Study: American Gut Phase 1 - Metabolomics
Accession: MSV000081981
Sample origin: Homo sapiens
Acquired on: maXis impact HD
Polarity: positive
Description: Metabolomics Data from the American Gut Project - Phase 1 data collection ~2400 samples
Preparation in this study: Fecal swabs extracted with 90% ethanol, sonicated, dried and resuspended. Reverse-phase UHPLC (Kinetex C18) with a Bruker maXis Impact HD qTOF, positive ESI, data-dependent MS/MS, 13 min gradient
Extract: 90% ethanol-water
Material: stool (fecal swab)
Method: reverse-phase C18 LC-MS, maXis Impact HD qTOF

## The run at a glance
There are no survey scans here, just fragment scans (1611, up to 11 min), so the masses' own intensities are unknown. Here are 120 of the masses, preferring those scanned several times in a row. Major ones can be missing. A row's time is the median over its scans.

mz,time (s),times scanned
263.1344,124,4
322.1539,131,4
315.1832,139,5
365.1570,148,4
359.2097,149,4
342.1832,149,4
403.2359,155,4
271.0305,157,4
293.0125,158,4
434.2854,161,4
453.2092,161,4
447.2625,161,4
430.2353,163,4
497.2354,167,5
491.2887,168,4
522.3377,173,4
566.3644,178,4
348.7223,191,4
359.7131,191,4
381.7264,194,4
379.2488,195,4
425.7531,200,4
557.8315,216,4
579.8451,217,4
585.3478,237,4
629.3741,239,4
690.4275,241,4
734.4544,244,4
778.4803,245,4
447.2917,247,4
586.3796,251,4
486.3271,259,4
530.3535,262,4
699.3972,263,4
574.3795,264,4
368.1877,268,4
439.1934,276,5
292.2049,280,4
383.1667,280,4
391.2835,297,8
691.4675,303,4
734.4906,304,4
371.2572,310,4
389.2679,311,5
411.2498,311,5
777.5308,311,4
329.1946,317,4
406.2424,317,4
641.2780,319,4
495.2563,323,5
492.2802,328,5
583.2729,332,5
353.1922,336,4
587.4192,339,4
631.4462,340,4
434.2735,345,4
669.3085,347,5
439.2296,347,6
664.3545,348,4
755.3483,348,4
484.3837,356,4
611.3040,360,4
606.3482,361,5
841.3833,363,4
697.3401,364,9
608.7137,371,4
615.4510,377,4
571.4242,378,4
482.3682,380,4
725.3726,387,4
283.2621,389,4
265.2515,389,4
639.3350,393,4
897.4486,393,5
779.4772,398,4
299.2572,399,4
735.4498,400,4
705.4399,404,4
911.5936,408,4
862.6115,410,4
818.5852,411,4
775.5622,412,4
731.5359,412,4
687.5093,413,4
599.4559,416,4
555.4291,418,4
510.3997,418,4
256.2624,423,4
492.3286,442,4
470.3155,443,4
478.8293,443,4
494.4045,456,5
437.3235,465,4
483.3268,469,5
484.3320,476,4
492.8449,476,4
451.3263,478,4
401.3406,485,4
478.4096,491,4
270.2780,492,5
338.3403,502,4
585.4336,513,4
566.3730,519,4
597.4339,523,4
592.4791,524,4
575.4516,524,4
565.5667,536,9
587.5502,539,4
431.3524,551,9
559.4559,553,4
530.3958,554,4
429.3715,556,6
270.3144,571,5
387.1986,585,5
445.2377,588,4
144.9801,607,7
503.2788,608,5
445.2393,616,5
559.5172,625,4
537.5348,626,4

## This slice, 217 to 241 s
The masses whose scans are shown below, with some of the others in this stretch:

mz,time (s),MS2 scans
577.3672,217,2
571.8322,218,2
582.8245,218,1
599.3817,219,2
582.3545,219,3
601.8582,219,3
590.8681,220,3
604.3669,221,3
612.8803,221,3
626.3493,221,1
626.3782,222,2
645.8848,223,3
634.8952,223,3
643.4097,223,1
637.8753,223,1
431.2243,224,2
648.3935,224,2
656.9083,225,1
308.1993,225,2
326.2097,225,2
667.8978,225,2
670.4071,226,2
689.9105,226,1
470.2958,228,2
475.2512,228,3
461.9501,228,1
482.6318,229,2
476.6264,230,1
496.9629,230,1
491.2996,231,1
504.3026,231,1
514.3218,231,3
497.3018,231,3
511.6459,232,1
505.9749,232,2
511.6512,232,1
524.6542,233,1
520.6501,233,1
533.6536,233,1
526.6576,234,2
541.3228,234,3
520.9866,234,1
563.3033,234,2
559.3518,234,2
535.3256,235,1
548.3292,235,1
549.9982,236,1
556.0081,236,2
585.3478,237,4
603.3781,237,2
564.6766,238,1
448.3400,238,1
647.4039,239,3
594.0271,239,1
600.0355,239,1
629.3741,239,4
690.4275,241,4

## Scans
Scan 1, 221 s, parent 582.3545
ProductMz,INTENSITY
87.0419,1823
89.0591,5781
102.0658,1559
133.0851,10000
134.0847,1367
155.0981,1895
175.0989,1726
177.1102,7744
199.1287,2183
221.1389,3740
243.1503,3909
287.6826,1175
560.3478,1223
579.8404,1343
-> Small ions: 102.0658 C3H8N3O+, 89.0591 C4H9O2+. Commonly read as 89.0591 (polyethylene glycol unit), though other structures fit. No confident formula. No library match.

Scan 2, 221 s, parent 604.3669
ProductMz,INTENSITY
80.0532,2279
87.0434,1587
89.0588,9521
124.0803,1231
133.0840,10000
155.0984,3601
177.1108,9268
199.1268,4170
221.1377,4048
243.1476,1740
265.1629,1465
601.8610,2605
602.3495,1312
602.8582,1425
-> The ion is C30H54NO11+. A better scan would help confirm this.

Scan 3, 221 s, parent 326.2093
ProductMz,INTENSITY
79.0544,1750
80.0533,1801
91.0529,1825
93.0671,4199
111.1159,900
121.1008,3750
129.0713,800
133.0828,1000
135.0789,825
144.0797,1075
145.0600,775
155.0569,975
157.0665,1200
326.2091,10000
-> Small ions: 144.0797 C10H10N+, 121.1008 C9H13+, 111.1159 C8H15+, 79.0544 C6H7+. No confident formula. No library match.

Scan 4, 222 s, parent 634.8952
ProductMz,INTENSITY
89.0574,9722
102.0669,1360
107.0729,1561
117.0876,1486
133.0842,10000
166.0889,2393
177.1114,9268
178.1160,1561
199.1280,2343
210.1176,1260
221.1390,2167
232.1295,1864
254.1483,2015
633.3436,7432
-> No confident formula. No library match.

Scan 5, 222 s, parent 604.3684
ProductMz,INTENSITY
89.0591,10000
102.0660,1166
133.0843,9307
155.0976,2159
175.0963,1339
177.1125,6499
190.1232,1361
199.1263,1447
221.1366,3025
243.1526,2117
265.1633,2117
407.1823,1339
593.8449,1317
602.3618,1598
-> The ion is C30H54NO11+. A better scan would help confirm this.

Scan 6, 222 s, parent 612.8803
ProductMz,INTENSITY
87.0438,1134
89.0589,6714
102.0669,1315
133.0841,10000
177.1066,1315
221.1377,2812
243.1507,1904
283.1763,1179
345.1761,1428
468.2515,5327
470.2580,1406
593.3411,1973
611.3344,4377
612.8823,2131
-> Small ions: 89.0589 C4H9O2+, 87.0438 C4H7O2+. Commonly read as 89.0589 (polyethylene glycol unit), though other structures fit. No confident formula. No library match.

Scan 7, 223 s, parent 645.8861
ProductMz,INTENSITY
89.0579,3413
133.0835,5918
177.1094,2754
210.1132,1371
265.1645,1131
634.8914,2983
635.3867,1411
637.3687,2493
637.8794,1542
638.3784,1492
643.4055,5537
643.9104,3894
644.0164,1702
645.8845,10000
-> No confident formula. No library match.

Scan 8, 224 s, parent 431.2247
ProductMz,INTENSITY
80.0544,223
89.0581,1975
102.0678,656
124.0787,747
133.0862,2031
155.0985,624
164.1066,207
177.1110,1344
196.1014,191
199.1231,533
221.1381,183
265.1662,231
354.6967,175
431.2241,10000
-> Tentative composition C19H36NaO9+. This ion alone may not settle the call.

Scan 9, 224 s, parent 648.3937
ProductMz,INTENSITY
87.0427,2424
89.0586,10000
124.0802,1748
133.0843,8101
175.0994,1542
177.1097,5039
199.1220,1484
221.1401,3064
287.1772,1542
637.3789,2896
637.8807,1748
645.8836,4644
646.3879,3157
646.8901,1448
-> Tentative composition C32H58NO12+. A better scan would help confirm this.

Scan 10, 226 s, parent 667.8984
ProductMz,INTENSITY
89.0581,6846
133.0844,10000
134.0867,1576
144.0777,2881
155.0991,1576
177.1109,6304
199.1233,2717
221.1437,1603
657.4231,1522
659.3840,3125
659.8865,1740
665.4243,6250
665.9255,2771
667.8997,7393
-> No confident formula. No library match.

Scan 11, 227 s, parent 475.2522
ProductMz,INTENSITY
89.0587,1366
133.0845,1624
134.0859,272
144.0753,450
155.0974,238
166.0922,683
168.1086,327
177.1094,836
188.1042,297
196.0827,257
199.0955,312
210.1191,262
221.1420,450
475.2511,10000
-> Tentative composition C21H40NaO10+. This ion alone may not settle the call.

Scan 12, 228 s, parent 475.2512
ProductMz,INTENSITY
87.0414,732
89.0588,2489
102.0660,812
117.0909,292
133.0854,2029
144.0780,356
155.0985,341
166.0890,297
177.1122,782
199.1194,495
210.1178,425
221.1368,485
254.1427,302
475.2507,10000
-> Likely formula C21H40O10 ([M+Na]+, ion C21H40NaO10+). This ion alone may not settle the call.
Assigned peaks: 475.2507: C21H40NaO10+ precursor; 221.1368: C10H21O5+; 177.1122: C8H17O4+; 133.0854: C6H13O3+; 117.0909: C6H13O2+; 89.0588: C4H9O2+

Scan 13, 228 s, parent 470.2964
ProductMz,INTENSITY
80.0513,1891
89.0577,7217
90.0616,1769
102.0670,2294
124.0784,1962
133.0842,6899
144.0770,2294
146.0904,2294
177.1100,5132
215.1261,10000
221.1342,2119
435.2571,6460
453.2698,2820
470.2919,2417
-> Elutes with scan 12, and together they fit one molecule, C21H40O10, as [M+Na]+ there and [M+NH4]+ here. That would make the ion C21H44NO10+.

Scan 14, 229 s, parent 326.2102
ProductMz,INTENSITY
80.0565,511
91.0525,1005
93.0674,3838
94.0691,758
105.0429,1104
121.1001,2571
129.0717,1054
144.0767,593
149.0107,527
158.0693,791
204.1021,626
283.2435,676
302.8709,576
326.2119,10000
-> Small ions: 121.1001 C9H13+. No confident formula. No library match.

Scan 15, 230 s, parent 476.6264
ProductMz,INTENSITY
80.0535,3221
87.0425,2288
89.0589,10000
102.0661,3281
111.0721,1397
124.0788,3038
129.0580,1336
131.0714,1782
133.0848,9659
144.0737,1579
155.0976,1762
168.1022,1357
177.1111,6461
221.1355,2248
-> Small ions: 89.0589 C4H9O2+. Commonly read as 89.0589 (polyethylene glycol unit), though other structures fit. No confident formula. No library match.

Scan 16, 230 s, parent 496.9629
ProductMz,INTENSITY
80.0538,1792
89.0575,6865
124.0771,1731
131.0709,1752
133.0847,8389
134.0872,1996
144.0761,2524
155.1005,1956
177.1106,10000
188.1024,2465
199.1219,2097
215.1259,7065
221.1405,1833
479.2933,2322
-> Small ions: 144.0761 C5H10N3O2+, 131.0709 C6H11O3+. No confident formula. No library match.

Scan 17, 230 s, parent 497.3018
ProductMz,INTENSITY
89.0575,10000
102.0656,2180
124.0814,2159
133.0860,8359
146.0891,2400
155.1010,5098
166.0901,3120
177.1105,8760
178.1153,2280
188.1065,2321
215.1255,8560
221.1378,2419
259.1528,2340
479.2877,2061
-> Small ions: 133.0860 C6H13O3+, 102.0656 C3H8N3O+. Commonly read as 133.0860 (polyethylene glycol unit), though other structures fit. No confident formula. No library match.

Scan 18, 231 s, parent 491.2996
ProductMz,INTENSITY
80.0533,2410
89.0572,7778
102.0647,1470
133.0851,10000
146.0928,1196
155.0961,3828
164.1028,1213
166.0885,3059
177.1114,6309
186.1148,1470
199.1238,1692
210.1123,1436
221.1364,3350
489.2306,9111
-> Tentative composition C28H43O7+. This ion alone may not settle the call. Much of the strong signal is not assigned to this ion.

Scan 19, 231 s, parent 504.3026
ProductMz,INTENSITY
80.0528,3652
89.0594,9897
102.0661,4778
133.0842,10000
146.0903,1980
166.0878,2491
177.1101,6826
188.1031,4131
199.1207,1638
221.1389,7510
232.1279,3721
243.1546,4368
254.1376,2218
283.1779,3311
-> Tentative composition C21H46NO12+. A better scan would help confirm this.

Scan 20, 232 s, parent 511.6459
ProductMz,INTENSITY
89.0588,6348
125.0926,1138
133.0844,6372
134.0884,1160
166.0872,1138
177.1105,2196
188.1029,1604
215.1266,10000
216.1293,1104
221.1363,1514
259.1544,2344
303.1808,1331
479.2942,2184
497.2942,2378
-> Small ions: 89.0588 C4H9O2+. Commonly read as 89.0588 (polyethylene glycol unit), though other structures fit. No confident formula. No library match.

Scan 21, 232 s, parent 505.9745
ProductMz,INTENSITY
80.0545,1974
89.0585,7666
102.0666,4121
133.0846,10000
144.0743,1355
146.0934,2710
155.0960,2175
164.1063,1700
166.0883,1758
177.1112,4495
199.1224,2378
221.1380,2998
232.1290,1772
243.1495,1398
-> No confident formula. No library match.

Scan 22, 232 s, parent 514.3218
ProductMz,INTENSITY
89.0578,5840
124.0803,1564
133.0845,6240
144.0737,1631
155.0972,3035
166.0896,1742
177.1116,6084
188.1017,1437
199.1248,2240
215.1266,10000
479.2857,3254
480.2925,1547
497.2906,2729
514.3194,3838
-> The ion is C23H48NO11+. A better scan would help confirm this.

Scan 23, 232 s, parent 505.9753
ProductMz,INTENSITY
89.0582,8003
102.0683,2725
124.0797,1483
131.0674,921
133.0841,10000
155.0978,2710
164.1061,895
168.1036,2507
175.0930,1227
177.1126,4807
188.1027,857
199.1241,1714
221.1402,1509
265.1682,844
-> No confident formula. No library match.

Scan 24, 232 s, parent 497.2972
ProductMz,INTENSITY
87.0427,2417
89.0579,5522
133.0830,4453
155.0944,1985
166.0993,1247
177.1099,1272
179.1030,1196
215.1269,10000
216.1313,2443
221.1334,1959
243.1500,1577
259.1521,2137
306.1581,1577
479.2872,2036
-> Tentative composition C23H45O11+. A better scan would help confirm this. Much of the strong signal is not assigned to this ion.

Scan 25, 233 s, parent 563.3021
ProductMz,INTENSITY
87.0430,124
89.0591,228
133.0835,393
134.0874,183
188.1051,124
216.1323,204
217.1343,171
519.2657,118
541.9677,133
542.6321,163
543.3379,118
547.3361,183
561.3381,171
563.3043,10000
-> Tentative composition C25H48NaO12+. This ion alone may not settle the call.

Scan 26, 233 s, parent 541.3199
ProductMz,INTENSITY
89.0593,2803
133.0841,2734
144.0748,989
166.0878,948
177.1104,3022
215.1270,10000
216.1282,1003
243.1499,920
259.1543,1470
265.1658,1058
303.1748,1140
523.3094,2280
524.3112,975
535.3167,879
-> Likely formula C25H48O12 ([M+H]+, ion C25H49O12+). A better scan would help confirm this.
Assigned peaks: 523.3094: C25H47O11+ loss of H2O; 259.1543: C13H23O5+; 215.1270: C11H19O4+; 89.0593: C4H9O2+
Possible structures for C25H48O12 [M+H]+ (probability): O=C(O)CCCCCCCC(=O)OCCOCCOCCOCCOCCOCCOCCOCCO (in silico) 14%; something else 86%

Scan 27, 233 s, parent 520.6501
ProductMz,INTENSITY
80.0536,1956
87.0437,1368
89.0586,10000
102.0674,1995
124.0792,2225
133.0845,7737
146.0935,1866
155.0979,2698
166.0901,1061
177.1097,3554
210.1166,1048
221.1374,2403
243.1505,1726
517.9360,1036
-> Small ions: 89.0586 C4H9O2+, 87.0437 C4H7O2+. Commonly read as 89.0586 (polyethylene glycol unit), though other structures fit. No confident formula. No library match.

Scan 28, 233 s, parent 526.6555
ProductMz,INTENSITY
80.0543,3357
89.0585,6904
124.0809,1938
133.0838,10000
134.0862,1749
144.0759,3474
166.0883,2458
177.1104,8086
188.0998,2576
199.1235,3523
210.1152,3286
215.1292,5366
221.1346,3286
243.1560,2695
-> Small ions: 144.0759 C5H10N3O2+. No confident formula. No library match.

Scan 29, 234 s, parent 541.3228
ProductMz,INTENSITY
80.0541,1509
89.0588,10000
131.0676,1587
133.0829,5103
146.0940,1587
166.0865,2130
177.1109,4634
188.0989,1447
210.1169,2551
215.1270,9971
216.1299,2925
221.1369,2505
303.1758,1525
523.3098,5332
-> Likely formula C25H48O12 ([M+H]+, ion C25H49O12+). A better scan would help confirm this.
Assigned peaks: 523.3098: C25H47O11+ loss of H2O; 221.1369: C10H21O5+; 215.1270: C11H19O4+; 177.1109: C8H17O4+; 89.0588: C4H9O2+
Possible structures for C25H48O12 [M+H]+ (probability): O=C(O)CCCCCCCC(=O)OCCOCCOCCOCCOCCOCCOCCOCCO (in silico) 15%; something else 85%

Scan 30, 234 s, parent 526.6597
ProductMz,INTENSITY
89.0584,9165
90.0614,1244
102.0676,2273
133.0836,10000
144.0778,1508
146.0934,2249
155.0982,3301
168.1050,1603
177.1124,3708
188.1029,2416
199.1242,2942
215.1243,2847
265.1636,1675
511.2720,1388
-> No confident formula. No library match.

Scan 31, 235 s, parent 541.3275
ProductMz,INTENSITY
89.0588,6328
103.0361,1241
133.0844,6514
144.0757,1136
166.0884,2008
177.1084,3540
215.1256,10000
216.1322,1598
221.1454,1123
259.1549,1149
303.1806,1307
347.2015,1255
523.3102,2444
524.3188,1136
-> Small ions: 144.0757 C5H10N3O2+, 89.0588 C4H9O2+. Commonly read as 89.0588 (polyethylene glycol unit), though other structures fit. No confident formula. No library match.

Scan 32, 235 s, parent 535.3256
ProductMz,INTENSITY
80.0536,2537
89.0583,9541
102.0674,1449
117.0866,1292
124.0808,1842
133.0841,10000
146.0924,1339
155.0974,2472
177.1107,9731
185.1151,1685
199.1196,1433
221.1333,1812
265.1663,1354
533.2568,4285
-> No confident formula. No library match.

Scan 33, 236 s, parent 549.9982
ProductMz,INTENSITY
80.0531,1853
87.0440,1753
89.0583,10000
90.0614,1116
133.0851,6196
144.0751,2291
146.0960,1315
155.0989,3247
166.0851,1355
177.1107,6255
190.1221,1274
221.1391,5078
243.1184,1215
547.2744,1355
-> Small ions: 146.0960 C10H12N+, 87.0440 C4H7O2+. No confident formula. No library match.

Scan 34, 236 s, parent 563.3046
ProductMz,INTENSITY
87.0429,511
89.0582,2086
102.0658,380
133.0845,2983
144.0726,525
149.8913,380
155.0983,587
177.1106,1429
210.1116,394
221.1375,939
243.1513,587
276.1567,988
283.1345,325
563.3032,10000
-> Elutes with scan 26, and the two masses fit one molecule, C25H48O12, as [M+H]+ there and [M+Na]+ here. That would make the ion C25H48NaO12+.

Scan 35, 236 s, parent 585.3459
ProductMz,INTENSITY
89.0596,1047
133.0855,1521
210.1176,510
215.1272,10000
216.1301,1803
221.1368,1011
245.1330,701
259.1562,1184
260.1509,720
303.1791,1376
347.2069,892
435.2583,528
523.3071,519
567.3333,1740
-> Likely formula C27H52O13 ([M+H]+, ion C27H53O13+).
Assigned peaks: 567.3333: C27H51O12+ loss of H2O; 523.3071: C25H47O11+ loss of C2H6O2; 435.2583: C21H39O9+; 347.2069: C17H31O7+; 303.1791: C15H27O6+; 245.1330: C19H17+; 221.1368: C10H21O5+; 215.1272: C11H19O4+; 133.0855: C6H13O3+; 89.0596: C4H9O2+
Possible structures for C27H52O13 [M+H]+ (probability): O=C(O)CCCCCCCC(=O)OCCOCCOCCOCCOCCOCCOCCOCCOCCO (in silico) 17%; O=C(CCCCCCCC(=O)OCCOCCOCCOCCOCCO)OCCOCCOCCOCCO (in silico) 4%; something else 79%

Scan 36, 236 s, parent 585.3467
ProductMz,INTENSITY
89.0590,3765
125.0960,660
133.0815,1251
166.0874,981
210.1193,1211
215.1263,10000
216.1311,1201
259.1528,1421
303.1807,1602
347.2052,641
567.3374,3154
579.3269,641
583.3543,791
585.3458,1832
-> Likely formula C27H52O13 ([M+H]+, ion C27H53O13+).
Assigned peaks: 585.3458: C27H53O13+ precursor; 567.3374: C27H51O12+ loss of H2O; 347.2052: C17H31O7+; 303.1807: C15H27O6+; 259.1528: C13H23O5+; 215.1263: C11H19O4+; 125.0960: C8H13O+; 89.0590: C4H9O2+
Possible structures for C27H52O13 [M+H]+ (probability): O=C(O)CCCCCCCC(=O)OCCOCCOCCOCCOCCOCCOCCOCCOCCO (in silico) 17%; O=C(CCCCCCCC(=O)OCCOCCOCCOCCOCCO)OCCOCCOCCOCCO (in silico) 4%; something else 79%

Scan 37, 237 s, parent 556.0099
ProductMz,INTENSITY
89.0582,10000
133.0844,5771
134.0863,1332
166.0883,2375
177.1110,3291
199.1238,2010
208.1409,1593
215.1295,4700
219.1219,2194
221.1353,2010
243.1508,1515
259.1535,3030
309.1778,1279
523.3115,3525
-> No confident formula. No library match.

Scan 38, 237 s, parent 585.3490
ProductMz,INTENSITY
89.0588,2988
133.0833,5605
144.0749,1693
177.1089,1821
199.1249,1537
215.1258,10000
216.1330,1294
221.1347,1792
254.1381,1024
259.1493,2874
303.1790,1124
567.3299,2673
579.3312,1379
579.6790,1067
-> Tentative composition C27H53O13+. A better scan would help confirm this.

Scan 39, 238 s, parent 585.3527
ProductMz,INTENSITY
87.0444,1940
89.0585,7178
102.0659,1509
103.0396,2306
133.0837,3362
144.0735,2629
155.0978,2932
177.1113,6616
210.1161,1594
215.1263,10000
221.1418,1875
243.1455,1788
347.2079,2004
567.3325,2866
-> Small ions: 103.0396 C4H7O3+, 87.0444 C4H7O2+. No confident formula. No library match.

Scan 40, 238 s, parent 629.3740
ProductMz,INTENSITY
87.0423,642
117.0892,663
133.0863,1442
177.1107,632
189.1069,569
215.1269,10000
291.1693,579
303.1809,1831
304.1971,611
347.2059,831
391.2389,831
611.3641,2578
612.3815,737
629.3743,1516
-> Tentative composition C29H57O14+. A better scan would help confirm this.
Assigned peaks: 629.3743: C29H57O14+ precursor; 611.3641: C29H55O13+ loss of H2O; 347.2059: C17H31O7+; 303.1809: C15H27O6+; 215.1269: C11H19O4+; 177.1107: C8H17O4+; 133.0863: C6H13O3+
Possible structures for C29H56O14 [M+H]+ (probability): C#CCOCCOCCOCCOCCOCCOCCOCCOCCOCCOCCOCCOCCOCCO 24%; something else 76%

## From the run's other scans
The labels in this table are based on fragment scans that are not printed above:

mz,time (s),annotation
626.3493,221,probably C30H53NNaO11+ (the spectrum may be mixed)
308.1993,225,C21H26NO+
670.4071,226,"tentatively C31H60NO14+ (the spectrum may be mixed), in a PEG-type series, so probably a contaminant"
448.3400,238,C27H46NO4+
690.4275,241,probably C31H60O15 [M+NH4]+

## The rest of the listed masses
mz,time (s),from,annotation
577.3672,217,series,"probably an ethoxylated polymer, one of a series with steps of C2H4O"
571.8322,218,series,"probably an ethoxylated polymer, one of a series with steps of C2H4O"
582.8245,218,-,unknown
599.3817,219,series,"probably an ethoxylated polymer, one of a series with steps of C2H4O"
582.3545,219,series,"probably an ethoxylated polymer, one of a series with steps of C2H4O"
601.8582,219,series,"probably an ethoxylated polymer, one of a series with steps of C2H4O"
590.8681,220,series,"probably an ethoxylated polymer, one of a series with steps of C2H4O"
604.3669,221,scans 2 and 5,"probably C30H54NO11+, in a PEG-type series, so probably a contaminant"
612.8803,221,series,"probably an ethoxylated polymer, one of a series with steps of C2H4O"
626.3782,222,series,"probably an ethoxylated polymer, one of a series with steps of C2H4O"
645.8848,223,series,"probably an ethoxylated polymer, one of a series with steps of C2H4O"
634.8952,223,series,"probably an ethoxylated polymer, one of a series with steps of C2H4O"
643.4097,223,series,"probably an ethoxylated polymer, one of a series with steps of C2H4O"
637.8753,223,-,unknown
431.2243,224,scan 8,tentatively C19H36NaO9+
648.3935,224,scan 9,"tentatively C32H58NO12+, in a PEG-type series, so probably a contaminant"
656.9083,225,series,"probably an ethoxylated polymer, one of a series with steps of C2H4O"
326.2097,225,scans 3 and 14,unknown
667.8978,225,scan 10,unknown
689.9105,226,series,"probably an ethoxylated polymer, one of a series with steps of C2H4O"
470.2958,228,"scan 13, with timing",probably [M+NH4]+ of the molecule that gives 475.2512 (C21H40O10)
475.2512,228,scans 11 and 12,probably C21H40O10 [M+Na]+
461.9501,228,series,"probably an ethoxylated polymer, one of a series with steps of C2H4O"
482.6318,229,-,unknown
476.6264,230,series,"probably an ethoxylated polymer, one of a series with steps of C2H4O"
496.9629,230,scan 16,unknown
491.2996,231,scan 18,"tentatively C28H43O7+ (the spectrum may be mixed), in a PEG-type series, so probably a contaminant"
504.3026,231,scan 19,tentatively C21H46NO12+
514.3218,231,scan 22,probably C23H48NO11+
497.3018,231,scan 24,tentatively C23H45O11+ (the spectrum may be mixed)
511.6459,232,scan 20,unknown
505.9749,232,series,"probably an ethoxylated polymer, one of a series with steps of C2H4O"
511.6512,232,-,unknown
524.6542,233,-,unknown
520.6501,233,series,"probably an ethoxylated polymer, one of a series with steps of C2H4O"
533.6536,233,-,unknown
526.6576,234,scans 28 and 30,unknown
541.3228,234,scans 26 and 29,"probably C25H48O12 [M+H]+, in a PEG-type series, so probably a contaminant"
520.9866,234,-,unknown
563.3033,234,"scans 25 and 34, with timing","probably [M+Na]+ of the molecule that gives 541.3228 (C25H48O12), in a PEG-type series, so probably a contaminant"
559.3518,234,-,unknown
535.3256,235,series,"probably an ethoxylated polymer, one of a series with steps of C2H4O"
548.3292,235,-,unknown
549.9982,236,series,"probably an ethoxylated polymer, one of a series with steps of C2H4O"
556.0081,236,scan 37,unknown
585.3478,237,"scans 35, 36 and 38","probably C27H52O13 [M+H]+, in a PEG-type series, so probably a contaminant"
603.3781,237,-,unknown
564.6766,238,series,"probably an ethoxylated polymer, one of a series with steps of C2H4O"
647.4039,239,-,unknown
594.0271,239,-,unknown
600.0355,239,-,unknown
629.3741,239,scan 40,"tentatively C29H57O14+, in a PEG-type series, so probably a contaminant"

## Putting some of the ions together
- At 228 s, 2 masses probably come from one molecule, C21H40O10: 475.2512 [M+Na]+ and 470.2958 [M+NH4]+.
- At 234 s, 2 masses probably come from one molecule, C25H48O12, in a PEG-type series, so probably a contaminant: 541.3228 [M+H]+ and 563.3033 [M+Na]+.